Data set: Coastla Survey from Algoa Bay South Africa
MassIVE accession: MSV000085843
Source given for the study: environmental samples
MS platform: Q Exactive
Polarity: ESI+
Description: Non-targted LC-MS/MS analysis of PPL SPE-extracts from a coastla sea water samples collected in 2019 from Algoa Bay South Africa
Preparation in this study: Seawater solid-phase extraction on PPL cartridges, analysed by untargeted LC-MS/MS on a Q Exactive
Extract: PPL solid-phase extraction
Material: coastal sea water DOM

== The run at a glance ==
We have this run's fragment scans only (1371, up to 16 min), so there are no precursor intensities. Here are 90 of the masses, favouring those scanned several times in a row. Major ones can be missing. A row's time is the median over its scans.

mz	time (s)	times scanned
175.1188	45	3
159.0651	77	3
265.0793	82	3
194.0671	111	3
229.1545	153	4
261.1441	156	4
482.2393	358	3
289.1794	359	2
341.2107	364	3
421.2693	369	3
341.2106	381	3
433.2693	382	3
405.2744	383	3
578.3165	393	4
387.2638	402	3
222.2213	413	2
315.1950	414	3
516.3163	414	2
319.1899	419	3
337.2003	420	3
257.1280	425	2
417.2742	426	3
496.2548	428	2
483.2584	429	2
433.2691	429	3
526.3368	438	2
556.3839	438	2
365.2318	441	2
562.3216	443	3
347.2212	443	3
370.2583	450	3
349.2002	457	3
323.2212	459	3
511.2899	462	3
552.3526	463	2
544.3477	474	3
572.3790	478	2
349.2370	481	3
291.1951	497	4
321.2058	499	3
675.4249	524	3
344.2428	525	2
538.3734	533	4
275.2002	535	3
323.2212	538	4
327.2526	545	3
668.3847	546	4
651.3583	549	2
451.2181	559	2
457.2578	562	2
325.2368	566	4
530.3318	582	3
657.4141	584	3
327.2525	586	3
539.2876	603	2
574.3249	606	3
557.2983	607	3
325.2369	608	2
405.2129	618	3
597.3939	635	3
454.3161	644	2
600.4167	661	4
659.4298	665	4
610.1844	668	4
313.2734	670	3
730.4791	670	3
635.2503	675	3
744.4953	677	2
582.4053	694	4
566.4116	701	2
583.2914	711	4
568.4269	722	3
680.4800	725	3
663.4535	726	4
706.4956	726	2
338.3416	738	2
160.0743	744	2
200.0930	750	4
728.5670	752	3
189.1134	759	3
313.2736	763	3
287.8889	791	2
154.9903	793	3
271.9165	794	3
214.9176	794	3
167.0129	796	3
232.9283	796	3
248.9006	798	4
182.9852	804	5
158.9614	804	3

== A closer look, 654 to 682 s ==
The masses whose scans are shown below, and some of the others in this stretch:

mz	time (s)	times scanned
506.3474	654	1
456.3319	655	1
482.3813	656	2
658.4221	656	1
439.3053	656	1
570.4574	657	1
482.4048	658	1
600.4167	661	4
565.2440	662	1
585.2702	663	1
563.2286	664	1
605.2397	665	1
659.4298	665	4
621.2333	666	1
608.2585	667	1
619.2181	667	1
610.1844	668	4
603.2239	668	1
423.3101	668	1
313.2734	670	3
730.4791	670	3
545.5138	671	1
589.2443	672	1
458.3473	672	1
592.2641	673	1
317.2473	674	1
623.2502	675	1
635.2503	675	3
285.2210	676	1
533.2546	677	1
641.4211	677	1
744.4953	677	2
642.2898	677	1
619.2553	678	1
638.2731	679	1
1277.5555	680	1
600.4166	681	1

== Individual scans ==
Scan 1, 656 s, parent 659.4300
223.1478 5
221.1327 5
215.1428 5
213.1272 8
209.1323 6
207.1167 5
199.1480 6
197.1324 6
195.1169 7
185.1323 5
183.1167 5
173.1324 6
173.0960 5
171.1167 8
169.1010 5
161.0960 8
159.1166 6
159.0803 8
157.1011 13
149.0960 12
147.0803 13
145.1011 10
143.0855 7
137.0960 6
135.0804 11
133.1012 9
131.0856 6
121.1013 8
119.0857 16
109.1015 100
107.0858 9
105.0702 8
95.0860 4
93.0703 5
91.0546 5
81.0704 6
[M+H]+ of Fucoxanthin (C42H58O6); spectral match. CC(=O)OC1CC(C)(C)C(=C=CC(C)=CC=CC(C)=CC=CC=C(C)C=CC=C(C)C(=O)CC23OC2(C)CC(O)CC3(C)C)C(C)(O)C1. Compound class: Lipids and lipid-like molecules > Prenol lipids.
Assigned peaks: 81.0704 = C6H9+; 93.0703 = C7H9+; 95.0860 = C7H11+; 105.0702 = C8H9+; 107.0858 = C8H11+; 109.1015 = C8H13+; 119.0857 = C9H11+; 131.0856 = C10H11+; 135.0804 = C9H11O+; 137.0960 = C9H13O+; 143.0855 = C11H11+; 145.1011 = C11H13+; 147.0803 = C10H11O+; 149.0960 = C10H13O+; 157.1011 = C12H13+; 159.0803 = C11H11O+; 159.1166 = C12H15+; 161.0960 = C11H13O+; 169.1010 = C13H13+; 171.1167 = C13H15+; 173.0960 = C12H13O+; 173.1324 = C13H17+; 183.1167 = C14H15+; 185.1323 = C14H17+; 195.1169 = C15H15+; 197.1324 = C15H17+; 199.1480 = C15H19+; 207.1167 = C16H15+; 209.1323 = C16H17+; 213.1272 = C15H17O+; 215.1428 = C15H19O+; 221.1327 = C17H17+; 223.1478 = C17H19+

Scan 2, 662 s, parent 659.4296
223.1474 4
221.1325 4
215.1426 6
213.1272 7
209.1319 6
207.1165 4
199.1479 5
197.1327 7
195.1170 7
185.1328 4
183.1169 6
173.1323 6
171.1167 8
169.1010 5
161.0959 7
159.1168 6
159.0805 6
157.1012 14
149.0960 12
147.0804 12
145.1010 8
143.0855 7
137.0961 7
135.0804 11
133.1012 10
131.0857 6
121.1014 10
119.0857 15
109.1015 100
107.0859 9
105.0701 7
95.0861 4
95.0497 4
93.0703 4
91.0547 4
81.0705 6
C42H58O6, seen as [M+H]+. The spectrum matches Fucoxanthin, CC(=O)OC1CC(C)(C)C(=C=CC(C)=CC=CC(C)=CC=CC=C(C)C=CC=C(C)C(=O)CC23OC2(C)CC(O)CC3(C)C)C(C)(O)C1 (MSI level 2). (Prenol lipids).
Assigned peaks: 81.0705 = C6H9+; 93.0703 = C7H9+; 95.0497 = C6H7O+; 95.0861 = C7H11+; 105.0701 = C8H9+; 107.0859 = C8H11+; 109.1015 = C8H13+; 119.0857 = C9H11+; 131.0857 = C10H11+; 135.0804 = C9H11O+; 137.0961 = C9H13O+; 143.0855 = C11H11+; 145.1010 = C11H13+; 147.0804 = C10H11O+; 149.0960 = C10H13O+; 157.1012 = C12H13+; 159.0805 = C11H11O+; 159.1168 = C12H15+; 161.0959 = C11H13O+; 169.1010 = C13H13+; 171.1167 = C13H15+; 173.1323 = C13H17+; 183.1169 = C14H15+; 185.1328 = C14H17+; 195.1170 = C15H15+; 197.1327 = C15H17+; 199.1479 = C15H19+; 207.1165 = C16H15+; 209.1319 = C16H17+; 213.1272 = C15H17O+; 215.1426 = C15H19O+; 221.1325 = C17H17+

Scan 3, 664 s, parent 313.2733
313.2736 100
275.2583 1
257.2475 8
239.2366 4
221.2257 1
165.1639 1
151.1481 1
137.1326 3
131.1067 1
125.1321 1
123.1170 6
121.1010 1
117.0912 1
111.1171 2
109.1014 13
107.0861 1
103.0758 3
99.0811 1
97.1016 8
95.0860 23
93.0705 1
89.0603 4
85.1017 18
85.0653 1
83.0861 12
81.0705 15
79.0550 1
Composition C19H37O3+; not identified further. Confidence 1.00. Class: Glycerolipids.
Assigned peaks: 81.0705 = C6H9+; 83.0861 = C6H11+; 85.1017 = C6H13+; 95.0860 = C7H11+; 97.1016 = C7H13+; 103.0758 = C5H11O2+; 109.1014 = C8H13+; 111.1171 = C8H15+; 117.0912 = C6H13O2+; 123.1170 = C9H15+; 137.1326 = C10H17+; 151.1481 = C11H19+; 239.2366 = C16H31O+ (loss of C3H6O2); 257.2475 = C16H33O2+ (loss of C3H4O); 313.2736 = precursor

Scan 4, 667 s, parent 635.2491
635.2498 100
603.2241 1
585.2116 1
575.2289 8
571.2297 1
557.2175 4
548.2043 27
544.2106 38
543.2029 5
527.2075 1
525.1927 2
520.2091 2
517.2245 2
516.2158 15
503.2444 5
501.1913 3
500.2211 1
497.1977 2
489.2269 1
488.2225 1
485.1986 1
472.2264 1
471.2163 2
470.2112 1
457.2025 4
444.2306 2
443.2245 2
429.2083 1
Tentative formulas, best first: C30H44NaO11S+, score 0.29. Mass differences fit C2H4O2 to 575.2289.

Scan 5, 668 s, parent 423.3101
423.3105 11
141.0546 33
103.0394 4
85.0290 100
Tentative composition C25H43O5+. Confidence 0.53.
Assigned peaks: 85.0290 = C4H5O2+; 103.0394 = C4H7O3+; 141.0546 = C7H9O3+; 423.3105 = precursor

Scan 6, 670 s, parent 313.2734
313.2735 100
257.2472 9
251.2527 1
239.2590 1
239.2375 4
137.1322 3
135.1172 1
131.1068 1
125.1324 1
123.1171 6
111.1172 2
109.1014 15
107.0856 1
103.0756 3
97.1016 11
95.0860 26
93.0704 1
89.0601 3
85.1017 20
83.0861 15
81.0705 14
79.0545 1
Composition C19H37O3+; not identified further. Confidence 1.00. Class: Glycerolipids.
Assigned peaks: 81.0705 = C6H9+; 83.0861 = C6H11+; 85.1017 = C6H13+; 93.0704 = C7H9+; 95.0860 = C7H11+; 97.1016 = C7H13+; 103.0756 = C5H11O2+; 107.0856 = C8H11+; 109.1014 = C8H13+; 111.1172 = C8H15+; 123.1171 = C9H15+; 125.1324 = C9H17+; 135.1172 = C10H15+; 137.1322 = C10H17+; 239.2375 = C16H31O+ (loss of C3H6O2); 257.2472 = C16H33O2+ (loss of C3H4O); 313.2735 = precursor

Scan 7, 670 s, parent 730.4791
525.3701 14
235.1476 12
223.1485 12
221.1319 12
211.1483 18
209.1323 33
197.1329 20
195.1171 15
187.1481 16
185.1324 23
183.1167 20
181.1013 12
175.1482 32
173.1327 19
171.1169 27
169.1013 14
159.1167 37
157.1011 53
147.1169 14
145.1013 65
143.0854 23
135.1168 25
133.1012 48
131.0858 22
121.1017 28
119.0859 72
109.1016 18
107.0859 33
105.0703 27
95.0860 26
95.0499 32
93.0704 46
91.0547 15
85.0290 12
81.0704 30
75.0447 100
Tentative formulas, best first: C42H69NO7P+, score 0.30. Fragments with one fitting formula: 173.1327 C13H17+, 171.1169 C13H15+, 169.1013 C13H13+, 159.1167 C12H15+, 157.1011 C12H13+, 147.1169 C11H15+, 145.1013 C11H13+, 143.0854 C11H11+, 135.1168 C10H15+, 131.0858 C10H11+, 119.0859 C9H11+, 109.1016 C8H13+, 107.0859 C8H11+, 105.0703 C8H9+, 95.0860 C7H11+, 93.0704 C7H9+, 91.0547 C7H7+, 85.0290 C4H5O2+, 81.0704 C6H9+, 75.0447 C3H7O2+.

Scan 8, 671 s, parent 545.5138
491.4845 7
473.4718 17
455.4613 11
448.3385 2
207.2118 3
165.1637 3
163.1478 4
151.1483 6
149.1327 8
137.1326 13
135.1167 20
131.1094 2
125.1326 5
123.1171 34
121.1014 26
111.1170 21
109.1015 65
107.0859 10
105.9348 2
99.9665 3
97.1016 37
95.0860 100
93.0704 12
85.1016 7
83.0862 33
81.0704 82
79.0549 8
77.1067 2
Likely formula C33H68O5 ([M+H]+, ion C33H69O5+). Confidence 0.98.
Assigned peaks: 79.0549 = C6H7+; 81.0704 = C6H9+; 83.0862 = C6H11+; 85.1016 = C6H13+; 93.0704 = C7H9+; 95.0860 = C7H11+; 97.1016 = C7H13+; 107.0859 = C8H11+; 109.1015 = C8H13+; 111.1170 = C8H15+; 123.1171 = C9H15+; 125.1326 = C9H17+; 135.1167 = C10H15+; 137.1326 = C10H17+; 149.1327 = C11H17+; 151.1483 = C11H19+; 455.4613 = C33H59+; 473.4718 = C33H61O+; 491.4845 = C33H63O2+ (loss of 3 H2O)

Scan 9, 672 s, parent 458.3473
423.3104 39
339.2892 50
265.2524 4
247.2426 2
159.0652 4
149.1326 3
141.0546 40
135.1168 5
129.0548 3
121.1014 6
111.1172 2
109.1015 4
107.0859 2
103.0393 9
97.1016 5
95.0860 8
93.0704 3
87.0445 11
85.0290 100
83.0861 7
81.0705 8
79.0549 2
Likely formula C25H44O6 ([M+NH4]+, ion C25H48NO6+). Confidence 0.99. Class: Glycerolipids.
Assigned peaks: 81.0705 = C6H9+; 83.0861 = C6H11+; 85.0290 = C4H5O2+; 87.0445 = C4H7O2+; 95.0860 = C7H11+; 97.1016 = C7H13+; 103.0393 = C4H7O3+; 135.1168 = C10H15+; 141.0546 = C7H9O3+; 265.2524 = C18H33O+; 339.2892 = C21H39O3+; 423.3104 = C25H43O5+ (loss of H2O + NH3)

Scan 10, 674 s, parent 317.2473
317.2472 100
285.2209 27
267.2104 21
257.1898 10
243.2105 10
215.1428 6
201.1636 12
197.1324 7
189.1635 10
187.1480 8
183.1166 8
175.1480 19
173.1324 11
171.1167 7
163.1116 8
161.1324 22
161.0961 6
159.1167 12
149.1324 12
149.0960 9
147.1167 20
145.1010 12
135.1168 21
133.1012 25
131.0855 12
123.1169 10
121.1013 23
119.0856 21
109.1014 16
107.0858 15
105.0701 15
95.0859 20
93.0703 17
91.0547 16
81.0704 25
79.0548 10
Level 3: related to FA 20:5 ethyl ester, with -CH2 (-14.0157 Da). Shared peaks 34, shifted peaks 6. Likely C21H32O2, observed as [M+H]+. Probably one CH2 fewer (demethylated form or lower homolog); the site is not known.
Assigned peaks: 79.0548 = C6H7+; 81.0704 = C6H9+; 91.0547 = C7H7+; 93.0703 = C7H9+; 95.0859 = C7H11+; 105.0701 = C8H9+; 107.0858 = C8H11+; 109.1014 = C8H13+; 119.0856 = C9H11+; 123.1169 = C9H15+; 131.0855 = C10H11+; 135.1168 = C10H15+; 145.1010 = C11H13+; 147.1167 = C11H15+; 149.0960 = C10H13O+; 149.1324 = C11H17+; 159.1167 = C12H15+; 161.0961 = C11H13O+; 161.1324 = C12H17+; 163.1116 = C11H15O+; 171.1167 = C13H15+; 173.1324 = C13H17+; 175.1480 = C13H19+; 187.1480 = C14H19+; 189.1635 = C14H21+; 201.1636 = C15H21+; 215.1428 = C15H19O+; 243.2105 = C18H27+ (loss of C3H6O2); 267.2104 = C20H27+; 285.2209 = C20H29O+ (loss of CH4O); 317.2472 = precursor

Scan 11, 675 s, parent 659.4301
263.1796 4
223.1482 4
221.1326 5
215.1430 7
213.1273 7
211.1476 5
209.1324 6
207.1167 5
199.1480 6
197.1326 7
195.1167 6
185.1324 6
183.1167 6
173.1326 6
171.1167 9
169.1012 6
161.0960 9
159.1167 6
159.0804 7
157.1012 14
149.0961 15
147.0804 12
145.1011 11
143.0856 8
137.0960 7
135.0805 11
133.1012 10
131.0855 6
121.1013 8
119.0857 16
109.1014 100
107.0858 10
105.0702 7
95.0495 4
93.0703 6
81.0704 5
C42H58O6, seen as [M+H]+. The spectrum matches Fucoxanthin, CC(=O)OC1CC(C)(C)C(=C=CC(C)=CC=CC(C)=CC=CC=C(C)C=CC=C(C)C(=O)CC23OC2(C)CC(O)CC3(C)C)C(C)(O)C1 (MSI level 2). Compound class: Lipids and lipid-like molecules > Prenol lipids.
Assigned peaks: 81.0704 = C6H9+; 93.0703 = C7H9+; 95.0495 = C6H7O+; 105.0702 = C8H9+; 107.0858 = C8H11+; 109.1014 = C8H13+; 119.0857 = C9H11+; 131.0855 = C10H11+; 135.0805 = C9H11O+; 137.0960 = C9H13O+; 143.0856 = C11H11+; 145.1011 = C11H13+; 147.0804 = C10H11O+; 149.0961 = C10H13O+; 157.1012 = C12H13+; 159.0804 = C11H11O+; 159.1167 = C12H15+; 161.0960 = C11H13O+; 169.1012 = C13H13+; 171.1167 = C13H15+; 173.1326 = C13H17+; 183.1167 = C14H15+; 185.1324 = C14H17+; 195.1167 = C15H15+; 197.1326 = C15H17+; 199.1480 = C15H19+; 207.1167 = C16H15+; 209.1324 = C16H17+; 211.1476 = C16H19+; 213.1273 = C15H17O+; 215.1430 = C15H19O+; 221.1326 = C17H17+; 223.1482 = C17H19+; 263.1796 = C20H23+

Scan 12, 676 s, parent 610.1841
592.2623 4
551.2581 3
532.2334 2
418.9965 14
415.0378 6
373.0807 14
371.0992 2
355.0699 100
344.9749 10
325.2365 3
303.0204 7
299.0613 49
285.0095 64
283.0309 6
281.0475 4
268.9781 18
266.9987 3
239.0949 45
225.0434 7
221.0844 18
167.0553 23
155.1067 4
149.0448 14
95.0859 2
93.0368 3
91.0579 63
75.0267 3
Reads as siloxane background ion. Confidence 0.95.

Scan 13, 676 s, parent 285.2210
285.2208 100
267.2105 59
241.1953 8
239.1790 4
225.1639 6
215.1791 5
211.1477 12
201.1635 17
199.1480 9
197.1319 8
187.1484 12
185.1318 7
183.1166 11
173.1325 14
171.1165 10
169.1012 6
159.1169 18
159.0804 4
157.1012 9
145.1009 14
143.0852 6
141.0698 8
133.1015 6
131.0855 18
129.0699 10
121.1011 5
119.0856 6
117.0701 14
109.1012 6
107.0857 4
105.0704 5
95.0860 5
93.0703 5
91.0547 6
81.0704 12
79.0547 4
Composition C20H29O+; not identified further. Confidence 1.00. Class: Fatty Acyls.
Assigned peaks: 79.0547 = C6H7+; 81.0704 = C6H9+; 91.0547 = C7H7+; 93.0703 = C7H9+; 95.0860 = C7H11+; 105.0704 = C8H9+; 107.0857 = C8H11+; 109.1012 = C8H13+; 117.0701 = C9H9+; 119.0856 = C9H11+; 129.0699 = C10H9+; 131.0855 = C10H11+; 141.0698 = C11H9+; 143.0852 = C11H11+; 145.1009 = C11H13+; 157.1012 = C12H13+; 159.0804 = C11H11O+; 159.1169 = C12H15+; 169.1012 = C13H13+; 171.1165 = C13H15+; 173.1325 = C13H17+; 183.1166 = C14H15+; 187.1484 = C14H19+ (loss of C6H10O); 197.1319 = C15H17+ (loss of C5H12O); 199.1480 = C15H19+ (loss of C5H10O); 201.1635 = C15H21+ (loss of C5H8O); 211.1477 = C16H19+ (loss of C4H10O); 215.1791 = C16H23+ (loss of C4H6O); 225.1639 = C17H21+ (loss of C3H8O); 239.1790 = C18H23+ (loss of C2H6O); 241.1953 = C18H25+ (loss of C2H4O); 267.2105 = C20H27+ (loss of H2O); 285.2208 = precursor

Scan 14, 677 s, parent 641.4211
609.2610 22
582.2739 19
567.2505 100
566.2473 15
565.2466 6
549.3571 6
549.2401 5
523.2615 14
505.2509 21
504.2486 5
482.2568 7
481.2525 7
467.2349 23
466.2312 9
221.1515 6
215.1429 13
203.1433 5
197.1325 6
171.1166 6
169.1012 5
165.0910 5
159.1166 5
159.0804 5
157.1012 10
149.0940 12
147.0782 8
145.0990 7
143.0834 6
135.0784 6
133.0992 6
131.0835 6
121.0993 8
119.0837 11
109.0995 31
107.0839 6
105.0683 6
Composition C42H57O5+; not identified further. A better scan would help confirm this. Much of the strong signal is not assigned to this ion.

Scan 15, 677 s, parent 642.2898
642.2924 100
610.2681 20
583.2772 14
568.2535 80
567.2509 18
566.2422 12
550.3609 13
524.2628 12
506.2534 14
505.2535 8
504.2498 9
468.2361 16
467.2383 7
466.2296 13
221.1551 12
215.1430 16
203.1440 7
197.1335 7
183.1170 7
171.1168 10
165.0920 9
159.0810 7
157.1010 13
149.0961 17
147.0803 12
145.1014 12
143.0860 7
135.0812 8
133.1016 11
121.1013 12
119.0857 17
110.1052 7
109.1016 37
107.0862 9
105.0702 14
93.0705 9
Tentative composition C34H44NO11+. Confidence 0.55.
Assigned peaks: 93.0705 = C7H9+; 105.0702 = C8H9+; 107.0862 = C8H11+; 109.1016 = C8H13+; 119.0857 = C9H11+; 135.0812 = C9H11O+; 143.0860 = C11H11+; 145.1014 = C11H13+; 147.0803 = C10H11O+; 149.0961 = C10H13O+; 157.1010 = C12H13+; 159.0810 = C11H11O+; 165.0920 = C10H13O2+; 171.1168 = C13H15+; 183.1170 = C14H15+; 197.1335 = C15H17+; 203.1440 = C14H19O+; 215.1430 = C15H19O+; 466.2296 = C20H36NO11+; 468.2361 = C24H36O9+•; 506.2534 = C30H36NO6+; 524.2628 = C27H40O10+•; 568.2535 = C31H38NO9+ (loss of C3H6O2); 583.2772 = C32H41NO9+•; 642.2924 = precursor

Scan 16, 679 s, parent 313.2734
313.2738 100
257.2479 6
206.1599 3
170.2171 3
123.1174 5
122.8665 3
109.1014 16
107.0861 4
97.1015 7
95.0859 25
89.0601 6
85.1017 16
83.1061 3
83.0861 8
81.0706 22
Likely the lipid MG 16:0 (C19H38O4, [M+H-H2O]+). Confidence 0.81.
Assigned peaks: 81.0706 = C6H9+; 83.0861 = C6H11+; 85.1017 = C6H13+; 95.0859 = C7H11+; 97.1015 = C7H13+; 107.0861 = C8H11+; 109.1014 = C8H13+; 123.1174 = C9H15+; 257.2479 = C16H33O2+ (loss of C3H4O); 313.2738 = precursor

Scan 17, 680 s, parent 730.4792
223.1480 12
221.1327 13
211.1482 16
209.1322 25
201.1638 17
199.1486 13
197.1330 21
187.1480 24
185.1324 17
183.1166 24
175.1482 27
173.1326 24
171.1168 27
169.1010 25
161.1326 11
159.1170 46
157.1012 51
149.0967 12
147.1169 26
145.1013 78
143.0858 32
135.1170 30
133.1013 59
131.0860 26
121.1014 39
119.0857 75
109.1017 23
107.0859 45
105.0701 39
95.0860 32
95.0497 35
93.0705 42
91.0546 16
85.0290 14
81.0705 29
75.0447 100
Fragments with one fitting formula: 173.1326 C13H17+, 171.1168 C13H15+, 169.1010 C13H13+, 161.1326 C12H17+, 159.1170 C12H15+, 157.1012 C12H13+, 149.0967 C10H13O+, 147.1169 C11H15+, 145.1013 C11H13+, 143.0858 C11H11+, 135.1170 C10H15+, 131.0860 C10H11+, 119.0857 C9H11+, 109.1017 C8H13+, 107.0859 C8H11+, 105.0701 C8H9+, 95.0860 C7H11+, 95.0497 C6H7O+, 93.0705 C7H9+, 91.0546 C7H7+, 85.0290 C4H5O2+, 81.0705 C6H9+.

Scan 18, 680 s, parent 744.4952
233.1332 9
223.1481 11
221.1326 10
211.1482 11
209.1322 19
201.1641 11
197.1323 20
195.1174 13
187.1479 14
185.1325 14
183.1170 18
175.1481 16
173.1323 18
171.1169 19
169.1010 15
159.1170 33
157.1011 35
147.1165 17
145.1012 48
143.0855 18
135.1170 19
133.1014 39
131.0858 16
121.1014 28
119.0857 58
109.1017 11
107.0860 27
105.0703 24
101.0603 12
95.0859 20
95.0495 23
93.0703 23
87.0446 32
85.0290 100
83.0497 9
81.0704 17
Tentative formulas, best first: C43H71NO7P+, score 0.57. Top candidate: [M+H]+ of C43H70NO7P. If C43H71NO7P+: fragments: 233.1332 C18H17+, 223.1481 C17H19+, 221.1326 C17H17+, 211.1482 C16H19+, 209.1322 C16H17+, 201.1641 C15H21+, 197.1323 C15H17+, 195.1174 C15H15+, 187.1479 C14H19+, 185.1325 C14H17+, 183.1170 C14H15+, 175.1481 C13H19+, 173.1323 C13H17+, 171.1169 C13H15+, 169.1010 C13H13+, 159.1170 C12H15+, 157.1011 C12H13+, 147.1165 C11H15+, 145.1012 C11H13+, 143.0855 C11H11+, 135.1170 C10H15+, 131.0858 C10H11+, 119.0857 C9H11+, 109.1017 C8H13+, 107.0860 C8H11+, 105.0703 C8H9+, 101.0603 C5H9O2+, 95.0859 C7H11+, 95.0495 C6H7O+, 93.0703 C7H9+, 87.0446 C4H7O2+, 85.0290 C4H5O2+, 83.0497 C5H7O+, 81.0704 C6H9+.

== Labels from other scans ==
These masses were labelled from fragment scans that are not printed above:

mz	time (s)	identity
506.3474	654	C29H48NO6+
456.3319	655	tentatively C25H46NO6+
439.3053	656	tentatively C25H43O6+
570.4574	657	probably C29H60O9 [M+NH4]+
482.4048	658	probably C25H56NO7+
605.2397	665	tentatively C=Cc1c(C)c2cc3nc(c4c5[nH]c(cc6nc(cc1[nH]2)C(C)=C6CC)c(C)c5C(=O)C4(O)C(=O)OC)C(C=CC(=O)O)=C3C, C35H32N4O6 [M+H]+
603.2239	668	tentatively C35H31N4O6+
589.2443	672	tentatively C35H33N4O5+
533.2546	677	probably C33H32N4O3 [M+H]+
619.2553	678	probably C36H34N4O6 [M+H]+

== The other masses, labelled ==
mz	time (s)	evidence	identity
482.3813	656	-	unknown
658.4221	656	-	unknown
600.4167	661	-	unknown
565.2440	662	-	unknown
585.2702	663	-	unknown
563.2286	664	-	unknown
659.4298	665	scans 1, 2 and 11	putatively Fucoxanthin, C42H58O6 [M+H]+
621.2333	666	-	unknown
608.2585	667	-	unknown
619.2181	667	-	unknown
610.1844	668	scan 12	probably a siloxane background ion
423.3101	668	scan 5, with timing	probably [M+H-H2O]+ of the molecule that gives 458.3473 (C25H44O6)
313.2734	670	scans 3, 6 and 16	likely MG 16:0, C19H38O4 [M+H-H2O]+
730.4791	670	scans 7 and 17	unknown
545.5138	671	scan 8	probably C33H68O5 [M+H]+
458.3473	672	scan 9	probably C25H44O6 [M+NH4]+
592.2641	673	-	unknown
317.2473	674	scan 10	probably C21H32O2 [M+H]+
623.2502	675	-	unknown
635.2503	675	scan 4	unknown
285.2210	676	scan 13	C20H29O+
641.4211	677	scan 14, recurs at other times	probably C42H57O5+ (the spectrum may be mixed) (perhaps background, or a peak's tail)
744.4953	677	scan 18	unknown
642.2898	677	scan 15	tentatively C34H44NO11+
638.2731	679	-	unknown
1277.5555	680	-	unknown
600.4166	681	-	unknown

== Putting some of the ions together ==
- At 672 s, 2 masses probably come from one molecule, C25H44O6: 458.3473 [M+NH4]+ and 423.3101 [M+H-H2O]+.